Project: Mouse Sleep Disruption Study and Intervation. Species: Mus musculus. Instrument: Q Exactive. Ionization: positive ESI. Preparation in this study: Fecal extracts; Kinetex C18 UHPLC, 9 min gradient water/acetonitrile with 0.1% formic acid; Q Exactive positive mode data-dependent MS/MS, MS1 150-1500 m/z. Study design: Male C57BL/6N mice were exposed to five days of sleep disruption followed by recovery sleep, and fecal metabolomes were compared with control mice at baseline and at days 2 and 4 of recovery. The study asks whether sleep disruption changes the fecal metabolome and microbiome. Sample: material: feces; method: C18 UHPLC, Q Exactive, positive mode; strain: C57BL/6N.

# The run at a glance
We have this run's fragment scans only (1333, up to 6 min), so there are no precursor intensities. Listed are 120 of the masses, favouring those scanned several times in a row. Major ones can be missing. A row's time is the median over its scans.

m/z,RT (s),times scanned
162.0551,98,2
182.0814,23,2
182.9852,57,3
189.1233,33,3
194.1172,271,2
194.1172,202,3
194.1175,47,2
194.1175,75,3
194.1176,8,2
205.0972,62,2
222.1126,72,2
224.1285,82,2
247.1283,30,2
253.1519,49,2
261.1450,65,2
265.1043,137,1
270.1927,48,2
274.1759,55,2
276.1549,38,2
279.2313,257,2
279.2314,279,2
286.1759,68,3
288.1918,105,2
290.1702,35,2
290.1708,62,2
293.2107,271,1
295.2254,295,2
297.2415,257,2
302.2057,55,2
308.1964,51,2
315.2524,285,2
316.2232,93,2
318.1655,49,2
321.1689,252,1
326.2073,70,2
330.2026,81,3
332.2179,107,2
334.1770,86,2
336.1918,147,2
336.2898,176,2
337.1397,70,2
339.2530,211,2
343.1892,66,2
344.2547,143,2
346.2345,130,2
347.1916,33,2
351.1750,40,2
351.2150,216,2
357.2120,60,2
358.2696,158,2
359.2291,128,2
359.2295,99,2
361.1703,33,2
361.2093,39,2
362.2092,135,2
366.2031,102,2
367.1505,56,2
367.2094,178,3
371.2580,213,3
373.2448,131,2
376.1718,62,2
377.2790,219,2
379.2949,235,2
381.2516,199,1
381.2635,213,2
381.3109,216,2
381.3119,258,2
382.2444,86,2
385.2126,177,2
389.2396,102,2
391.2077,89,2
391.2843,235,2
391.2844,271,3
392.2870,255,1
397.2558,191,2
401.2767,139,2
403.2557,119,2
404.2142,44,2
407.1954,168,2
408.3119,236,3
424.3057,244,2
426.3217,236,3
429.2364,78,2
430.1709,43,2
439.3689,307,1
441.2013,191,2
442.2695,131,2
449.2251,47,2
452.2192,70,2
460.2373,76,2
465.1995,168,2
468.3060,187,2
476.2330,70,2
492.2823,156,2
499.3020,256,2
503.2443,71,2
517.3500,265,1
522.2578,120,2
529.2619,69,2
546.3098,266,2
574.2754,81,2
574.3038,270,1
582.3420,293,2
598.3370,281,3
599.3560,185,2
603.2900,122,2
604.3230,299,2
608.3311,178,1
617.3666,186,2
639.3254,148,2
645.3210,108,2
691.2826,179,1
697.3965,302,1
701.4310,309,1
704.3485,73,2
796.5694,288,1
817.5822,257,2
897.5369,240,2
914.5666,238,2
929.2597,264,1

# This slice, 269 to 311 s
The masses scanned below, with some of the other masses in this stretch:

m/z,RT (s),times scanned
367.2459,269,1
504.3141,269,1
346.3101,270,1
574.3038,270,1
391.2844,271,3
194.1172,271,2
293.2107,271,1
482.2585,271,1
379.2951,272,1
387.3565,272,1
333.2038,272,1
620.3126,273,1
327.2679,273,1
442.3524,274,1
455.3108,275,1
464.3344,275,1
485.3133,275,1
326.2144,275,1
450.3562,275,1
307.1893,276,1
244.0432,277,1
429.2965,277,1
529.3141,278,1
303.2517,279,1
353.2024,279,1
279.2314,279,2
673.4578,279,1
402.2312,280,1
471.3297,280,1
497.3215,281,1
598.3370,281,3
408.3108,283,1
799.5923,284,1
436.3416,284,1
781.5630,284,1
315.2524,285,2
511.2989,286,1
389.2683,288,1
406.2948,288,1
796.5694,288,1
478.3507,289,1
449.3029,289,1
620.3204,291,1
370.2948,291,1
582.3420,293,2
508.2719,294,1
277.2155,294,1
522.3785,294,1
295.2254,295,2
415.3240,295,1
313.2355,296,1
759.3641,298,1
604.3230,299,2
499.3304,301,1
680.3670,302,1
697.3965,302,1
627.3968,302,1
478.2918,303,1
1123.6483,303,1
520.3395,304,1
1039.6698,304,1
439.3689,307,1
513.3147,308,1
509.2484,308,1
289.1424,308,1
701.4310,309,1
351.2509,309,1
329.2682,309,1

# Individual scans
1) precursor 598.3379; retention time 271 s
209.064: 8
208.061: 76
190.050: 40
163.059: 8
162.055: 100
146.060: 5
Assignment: Formula candidates: C31H52NO8S+, score 0.19.

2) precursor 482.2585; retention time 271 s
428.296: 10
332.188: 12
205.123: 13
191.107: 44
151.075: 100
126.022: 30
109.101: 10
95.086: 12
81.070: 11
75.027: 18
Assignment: Ion C25H40NO6S+, likely [M+H]+ of C25H39NO6S; structure open.
Candidates for C25H39NO6S [M+H]+, with the chance of each:
  CC(=CCCC1(C)CCc2cc(O)c(C)c(C)c2O1)CCCC(C)C(=O)NCCS(=O)(=O)O (in silico): 15%
  something else: 85%
Fragment ions:
  75.027: C3H7S+
  81.070: C6H9+
  95.086: C7H11+
  109.101: C8H13+
  126.022: C2H8NO3S+
  151.075: C9H11O2+
  191.107: C12H15O2+
  205.123: C13H17O2+
  332.188: C16H30NO4S+

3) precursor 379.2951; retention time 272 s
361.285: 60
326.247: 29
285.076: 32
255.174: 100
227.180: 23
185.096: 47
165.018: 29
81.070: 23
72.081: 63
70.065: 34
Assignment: Ion C22H39N2O3+, likely [M+H]+ of C22H38N2O3; structure open.
Fragment ions:
  70.065: C4H8N+
  72.081: C4H10N+
  81.070: C6H9+
  185.096: C13H13O+
  326.247: C22H32NO+ loss of 2 H2O + NH3
  361.285: C22H37N2O2+ loss of H2O

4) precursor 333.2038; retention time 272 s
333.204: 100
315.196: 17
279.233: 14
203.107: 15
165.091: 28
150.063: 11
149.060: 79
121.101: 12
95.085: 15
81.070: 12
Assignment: Ion C18H30NaO4+, likely [M+Na]+ of C18H30O4; structure open.
Fragment ions:
  81.070: C6H9+
  95.085: C7H11+
  121.101: C9H13+
  149.060: C9H9O2+
  165.091: C10H13O2+
  333.204: C18H30NaO4+ (precursor)

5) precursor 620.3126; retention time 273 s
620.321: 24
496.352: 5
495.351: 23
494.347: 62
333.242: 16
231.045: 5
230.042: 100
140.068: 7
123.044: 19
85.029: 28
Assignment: Low-mass fragments fit 123.044 C7H7O2+, 85.029 C4H5O2+.

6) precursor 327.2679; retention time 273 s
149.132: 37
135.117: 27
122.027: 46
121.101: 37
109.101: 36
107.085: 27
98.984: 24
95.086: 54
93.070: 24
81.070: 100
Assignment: Tentative composition C23H35O+. A better scan would help confirm this.
Fragment ions:
  81.070: C6H9+
  93.070: C7H9+
  95.086: C7H11+
  107.085: C8H11+
  109.101: C8H13+
  121.101: C9H13+
  135.117: C10H15+
  149.132: C11H17+

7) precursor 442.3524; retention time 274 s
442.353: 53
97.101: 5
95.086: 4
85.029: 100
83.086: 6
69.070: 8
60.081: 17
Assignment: Fragments are those of a acylcarnitine. Mass fits CAR 18:1;O, C25H47NO5, as [M+H]+. The places of the oxygens and of any double bond are not determined.
Fragment ions:
  60.081: C3H10N+
  69.070: C5H9+
  83.086: C6H11+
  85.029: C4H5O2+
  95.086: C7H11+
  97.101: C7H13+
  442.353: C25H48NO5+ (precursor)

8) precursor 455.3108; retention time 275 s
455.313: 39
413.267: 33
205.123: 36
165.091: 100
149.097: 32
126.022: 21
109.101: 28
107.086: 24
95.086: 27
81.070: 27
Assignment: Formula candidates: C24H43N2O6+, score 0.35. Low-mass fragments fit 149.097 C10H13O+, 109.101 C8H13+, 107.086 C8H11+, 95.086 C7H11+, 81.070 C6H9+.

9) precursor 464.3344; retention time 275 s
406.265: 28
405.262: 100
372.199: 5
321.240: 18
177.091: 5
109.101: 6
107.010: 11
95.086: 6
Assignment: Comes out with scan 7, and the two masses fit one molecule, C25H47NO5, as [M+H]+ there and [M+Na]+ here. The ion is then C25H47NNaO5+.
Fragment ions:
  95.086: C7H11+
  107.010: C4H4NaO2+
  109.101: C8H13+
  177.091: C11H13O2+
  321.240: C18H34NaO3+
  405.262: C22H38NaO5+ loss of C3H9N

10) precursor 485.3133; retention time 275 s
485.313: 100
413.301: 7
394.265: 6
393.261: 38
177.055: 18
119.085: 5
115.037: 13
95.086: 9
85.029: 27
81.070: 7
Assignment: Low-mass fragments fit 119.085 C9H11+, 95.086 C7H11+, 85.029 C4H5O2+, 81.070 C6H9+.

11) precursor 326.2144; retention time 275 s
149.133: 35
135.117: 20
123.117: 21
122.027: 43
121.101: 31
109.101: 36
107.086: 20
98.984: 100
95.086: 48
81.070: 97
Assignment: The ion is C18H32NO2S+.
Fragment ions:
  81.070: C6H9+
  95.086: C7H11+
  107.086: C8H11+
  109.101: C8H13+
  121.101: C9H13+
  122.027: C3H8NO2S+
  123.117: C9H15+
  135.117: C10H15+
  149.133: C11H17+

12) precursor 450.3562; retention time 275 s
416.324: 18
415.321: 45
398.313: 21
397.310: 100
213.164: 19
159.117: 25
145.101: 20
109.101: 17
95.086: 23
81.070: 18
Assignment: Ion C27H48NO4+, likely [M+NH4]+ of C27H44O4; structure open. Class: Steroids and steroid derivatives.
Candidates for C27H44O4 [M+NH4]+, with the chance of each:
  3beta,7alpha-Dihydroxy-5-cholestenoate, CC(CCCC(C)C1CCC2C3C(O)C=C4CC(O)CCC4(C)C3CCC12C)C(=O)O: 17%
  CC(CCCC(C)C1CCC2C3=CCC4CC(O)CCC4(C)C3CC(O)C21C)C(=O)O (in silico): 3%
  something else: 80%
Fragment ions:
  81.070: C6H9+
  95.086: C7H11+
  109.101: C8H13+
  145.101: C11H13+
  159.117: C12H15+
  213.164: C16H21+
  397.310: C27H41O2+ loss of 2 H2O + NH3
  415.321: C27H43O3+ loss of H2O + NH3

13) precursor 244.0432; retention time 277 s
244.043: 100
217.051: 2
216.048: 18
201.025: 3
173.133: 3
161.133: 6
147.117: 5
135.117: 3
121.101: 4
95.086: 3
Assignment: Tentative composition C13H10NO2S+. A better scan would help confirm this.

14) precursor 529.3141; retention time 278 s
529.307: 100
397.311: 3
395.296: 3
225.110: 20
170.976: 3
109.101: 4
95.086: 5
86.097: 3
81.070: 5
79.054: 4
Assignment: Low-mass fragments fit 109.101 C8H13+, 95.086 C7H11+, 86.097 C5H12N+, 81.070 C6H9+, 79.054 C6H7+.

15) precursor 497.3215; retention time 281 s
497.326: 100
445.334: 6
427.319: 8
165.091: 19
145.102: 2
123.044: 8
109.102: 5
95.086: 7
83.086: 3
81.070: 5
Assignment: Tentative composition C29H46NaO5+. A better scan would help confirm this.
Fragment ions:
  81.070: C6H9+
  83.086: C6H11+
  95.086: C7H11+
  109.102: C8H13+
  123.044: C7H7O2+
  145.102: C11H13+
  165.091: C10H13O2+
  445.334: C28H45O4+ loss of CHNaO
  497.326: C29H46NaO5+ (precursor)

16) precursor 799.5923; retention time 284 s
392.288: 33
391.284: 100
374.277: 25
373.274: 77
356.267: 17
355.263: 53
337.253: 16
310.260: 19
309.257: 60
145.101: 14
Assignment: Low-mass fragments fit 145.101 C11H13+.

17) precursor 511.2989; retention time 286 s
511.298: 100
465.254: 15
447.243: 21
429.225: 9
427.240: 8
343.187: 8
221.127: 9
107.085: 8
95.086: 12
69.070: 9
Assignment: Low-mass fragments fit 107.085 C8H11+, 95.086 C7H11+, 69.070 C5H9+.

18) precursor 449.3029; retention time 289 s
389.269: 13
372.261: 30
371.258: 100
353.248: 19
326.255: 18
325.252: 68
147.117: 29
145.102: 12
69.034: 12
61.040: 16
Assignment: Tentative composition C28H42NaO3+. Another ion of the same compound would help confirm this.
Fragment ions:
  69.034: C4H5O+
  145.102: C11H13+
  147.117: C11H15+
  353.248: C24H33O2+ loss of C4H9NaO
  371.258: C24H35O3+ loss of C4H7Na

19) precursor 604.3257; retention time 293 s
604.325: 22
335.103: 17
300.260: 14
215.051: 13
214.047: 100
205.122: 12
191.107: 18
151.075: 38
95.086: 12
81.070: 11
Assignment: Tentative composition C34H47NNaO7+. A better scan would help confirm this.
Candidates for C34H47NO7 [M+Na]+, with the chance of each:
  CC(CCC(=O)O)C1CCC2C3C(O)CC4CC(OC(=O)CC5C(=O)Nc6ccccc65)CCC4(C)C3CC(O)C12C (in silico): 11%
  something else: 89%
Fragment ions:
  81.070: C6H9+
  95.086: C7H11+
  151.075: C9H11O2+
  191.107: C12H15O2+
  205.122: C13H17O2+
  214.047: C10H9NNaO3+
  604.325: C34H47NNaO7+ (precursor)

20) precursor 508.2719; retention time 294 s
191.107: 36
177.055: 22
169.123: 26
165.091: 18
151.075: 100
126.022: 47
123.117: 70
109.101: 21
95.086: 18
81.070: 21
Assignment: Ion C27H42NO6S+, likely [M+H]+ of C27H41NO6S; structure open. Class: Prenol lipids.
Candidates for C27H41NO6S [M+H]+, with the chance of each:
  CC(=CCCC1(C)CCc2cc(O)c(C)c(C)c2O1)CCC=C(C)CCC(=O)NCCS(=O)(=O)O (in silico): 21%
  something else: 79%
Fragment ions:
  81.070: C6H9+
  95.086: C7H11+
  109.101: C8H13+
  123.117: C9H15+
  126.022: C2H8NO3S+
  151.075: C9H11O2+
  165.091: C10H13O2+
  169.123: C10H17O2+
  177.055: C10H9O3+
  191.107: C12H15O2+

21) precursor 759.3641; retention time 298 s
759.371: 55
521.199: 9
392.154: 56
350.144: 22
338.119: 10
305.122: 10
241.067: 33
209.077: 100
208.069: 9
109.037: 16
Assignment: Unassigned.

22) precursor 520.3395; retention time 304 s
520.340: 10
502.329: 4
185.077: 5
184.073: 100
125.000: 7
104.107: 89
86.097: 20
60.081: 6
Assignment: Fragments are those of a lysophosphatidylcholine. Mass fits LPC 18:2, C26H50NO7P, as [M+H]+.
Fragment ions:
  60.081: C3H10N+
  86.097: C5H12N+
  104.107: C5H14NO+
  125.000: C2H6O4P+
  184.073: C5H15NO4P+
  502.329: C26H49NO6P+ loss of H2O
  520.340: C26H51NO7P+ (precursor)

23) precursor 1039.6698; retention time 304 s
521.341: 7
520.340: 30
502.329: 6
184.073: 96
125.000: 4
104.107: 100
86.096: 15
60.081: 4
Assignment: Appears at about the same time as scan 22, and together they fit one molecule, C26H50NO7P, as [M+H]+ there and [2M+H]+ here. So this ion is probably C52H101N2O14P2+.
Fragment ions:
  60.081: C3H10N+
  86.096: C5H12N+
  104.107: C5H14NO+
  125.000: C2H6O4P+
  184.073: C5H15NO4P+

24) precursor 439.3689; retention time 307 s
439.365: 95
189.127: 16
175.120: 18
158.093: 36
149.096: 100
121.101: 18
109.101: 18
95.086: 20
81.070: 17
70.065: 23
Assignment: Low-mass fragments fit 121.101 C9H13+, 109.101 C8H13+, 95.086 C7H11+, 81.070 C6H9+, 70.065 C4H8N+.

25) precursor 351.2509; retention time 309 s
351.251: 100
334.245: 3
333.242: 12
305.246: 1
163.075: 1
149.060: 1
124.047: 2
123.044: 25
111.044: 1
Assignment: Tentative composition C21H35O4+. A better scan would help confirm this.
Fragment ions:
  111.044: C6H7O2+
  123.044: C7H7O2+
  149.060: C9H9O2+
  163.075: C10H11O2+
  305.246: C20H33O2+ loss of CH2O2
  333.242: C21H33O3+ loss of H2O
  351.251: C21H35O4+ (precursor)

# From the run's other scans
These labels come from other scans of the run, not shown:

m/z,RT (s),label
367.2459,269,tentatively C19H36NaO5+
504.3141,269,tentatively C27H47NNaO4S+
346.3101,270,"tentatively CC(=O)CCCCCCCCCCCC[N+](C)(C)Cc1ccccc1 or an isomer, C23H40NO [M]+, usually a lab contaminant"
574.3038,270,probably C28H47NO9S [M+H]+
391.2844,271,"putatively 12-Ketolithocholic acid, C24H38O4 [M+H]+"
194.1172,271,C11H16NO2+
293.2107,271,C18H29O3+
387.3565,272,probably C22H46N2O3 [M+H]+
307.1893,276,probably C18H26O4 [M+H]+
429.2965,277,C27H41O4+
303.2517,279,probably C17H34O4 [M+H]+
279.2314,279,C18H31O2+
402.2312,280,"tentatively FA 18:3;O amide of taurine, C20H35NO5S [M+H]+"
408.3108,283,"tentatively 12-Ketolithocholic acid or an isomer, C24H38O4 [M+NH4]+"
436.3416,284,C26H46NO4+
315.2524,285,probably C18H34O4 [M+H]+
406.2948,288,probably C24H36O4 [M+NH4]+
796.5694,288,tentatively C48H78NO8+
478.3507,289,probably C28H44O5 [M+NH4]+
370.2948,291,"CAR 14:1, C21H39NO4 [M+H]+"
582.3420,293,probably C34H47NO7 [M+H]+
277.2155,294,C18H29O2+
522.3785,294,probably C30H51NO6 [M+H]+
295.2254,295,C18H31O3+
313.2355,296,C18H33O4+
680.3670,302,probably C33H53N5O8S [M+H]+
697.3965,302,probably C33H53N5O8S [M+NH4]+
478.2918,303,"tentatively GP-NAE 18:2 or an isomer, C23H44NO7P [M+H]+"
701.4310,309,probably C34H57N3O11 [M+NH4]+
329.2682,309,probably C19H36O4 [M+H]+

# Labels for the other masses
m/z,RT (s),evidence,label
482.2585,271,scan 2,probably C25H39NO6S [M+H]+
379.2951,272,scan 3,probably C22H38N2O3 [M+H]+
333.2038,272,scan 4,probably C18H30O4 [M+Na]+
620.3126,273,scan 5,unassigned
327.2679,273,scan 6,tentatively C23H35O+
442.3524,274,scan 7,"CAR 18:1;O, C25H47NO5 [M+H]+"
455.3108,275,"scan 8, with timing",probably [M+Na]+ of the molecule that gives 450.3562 (C27H44O4)
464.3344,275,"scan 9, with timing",probably [M+Na]+ of the molecule that gives 442.3524 (CAR 18:1;O)
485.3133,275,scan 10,unassigned
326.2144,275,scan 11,C18H32NO2S+
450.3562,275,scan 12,probably C27H44O4 [M+NH4]+
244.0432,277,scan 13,tentatively C13H10NO2S+
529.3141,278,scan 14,unassigned
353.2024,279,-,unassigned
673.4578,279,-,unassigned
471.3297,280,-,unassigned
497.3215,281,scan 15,tentatively C29H46NaO5+
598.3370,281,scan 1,unassigned
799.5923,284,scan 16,unassigned
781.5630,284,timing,probably [2M+H]+ of the molecule that gives 408.3108 (tentatively 12-Ketolithocholic acid or an isomer)
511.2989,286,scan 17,unassigned
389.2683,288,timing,probably [M+H]+ of the molecule that gives 406.2948 (C24H36O4)
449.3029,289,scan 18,tentatively C28H42NaO3+
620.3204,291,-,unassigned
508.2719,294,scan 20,probably C27H41NO6S [M+H]+
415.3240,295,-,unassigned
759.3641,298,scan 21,unassigned
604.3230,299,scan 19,tentatively C34H47NNaO7+
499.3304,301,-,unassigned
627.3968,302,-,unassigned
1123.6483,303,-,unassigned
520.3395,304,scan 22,"LPC 18:2, C26H50NO7P [M+H]+"
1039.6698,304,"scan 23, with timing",probably [2M+H]+ of the molecule that gives 520.3395 (LPC 18:2)
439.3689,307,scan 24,unassigned
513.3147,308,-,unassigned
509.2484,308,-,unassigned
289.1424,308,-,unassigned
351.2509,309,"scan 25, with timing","tentatively C21H35O4+, though it may just be [M+Na]+ of the molecule that gives 329.2682 (C19H36O4)"

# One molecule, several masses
- At 274 s, 2 masses probably come from one molecule, CAR 18:1;O (C25H47NO5): 442.3524 [M+H]+ and 464.3344 [M+Na]+.
- At 275 s, 2 masses probably come from one molecule, C27H44O4: 450.3562 [M+NH4]+ and 455.3108 [M+Na]+.
- At 283 s, 2 masses probably come from one molecule, tentatively 12-Ketolithocholic acid or an isomer (C24H38O4): 408.3108 [M+NH4]+ and 781.5630 [2M+H]+.
- At 288 s, 2 masses probably come from one molecule, C24H36O4: 406.2948 [M+NH4]+ and 389.2683 [M+H]+.
- At 304 s, 2 masses probably come from one molecule, LPC 18:2 (C26H50NO7P): 520.3395 [M+H]+ and 1039.6698 [2M+H]+.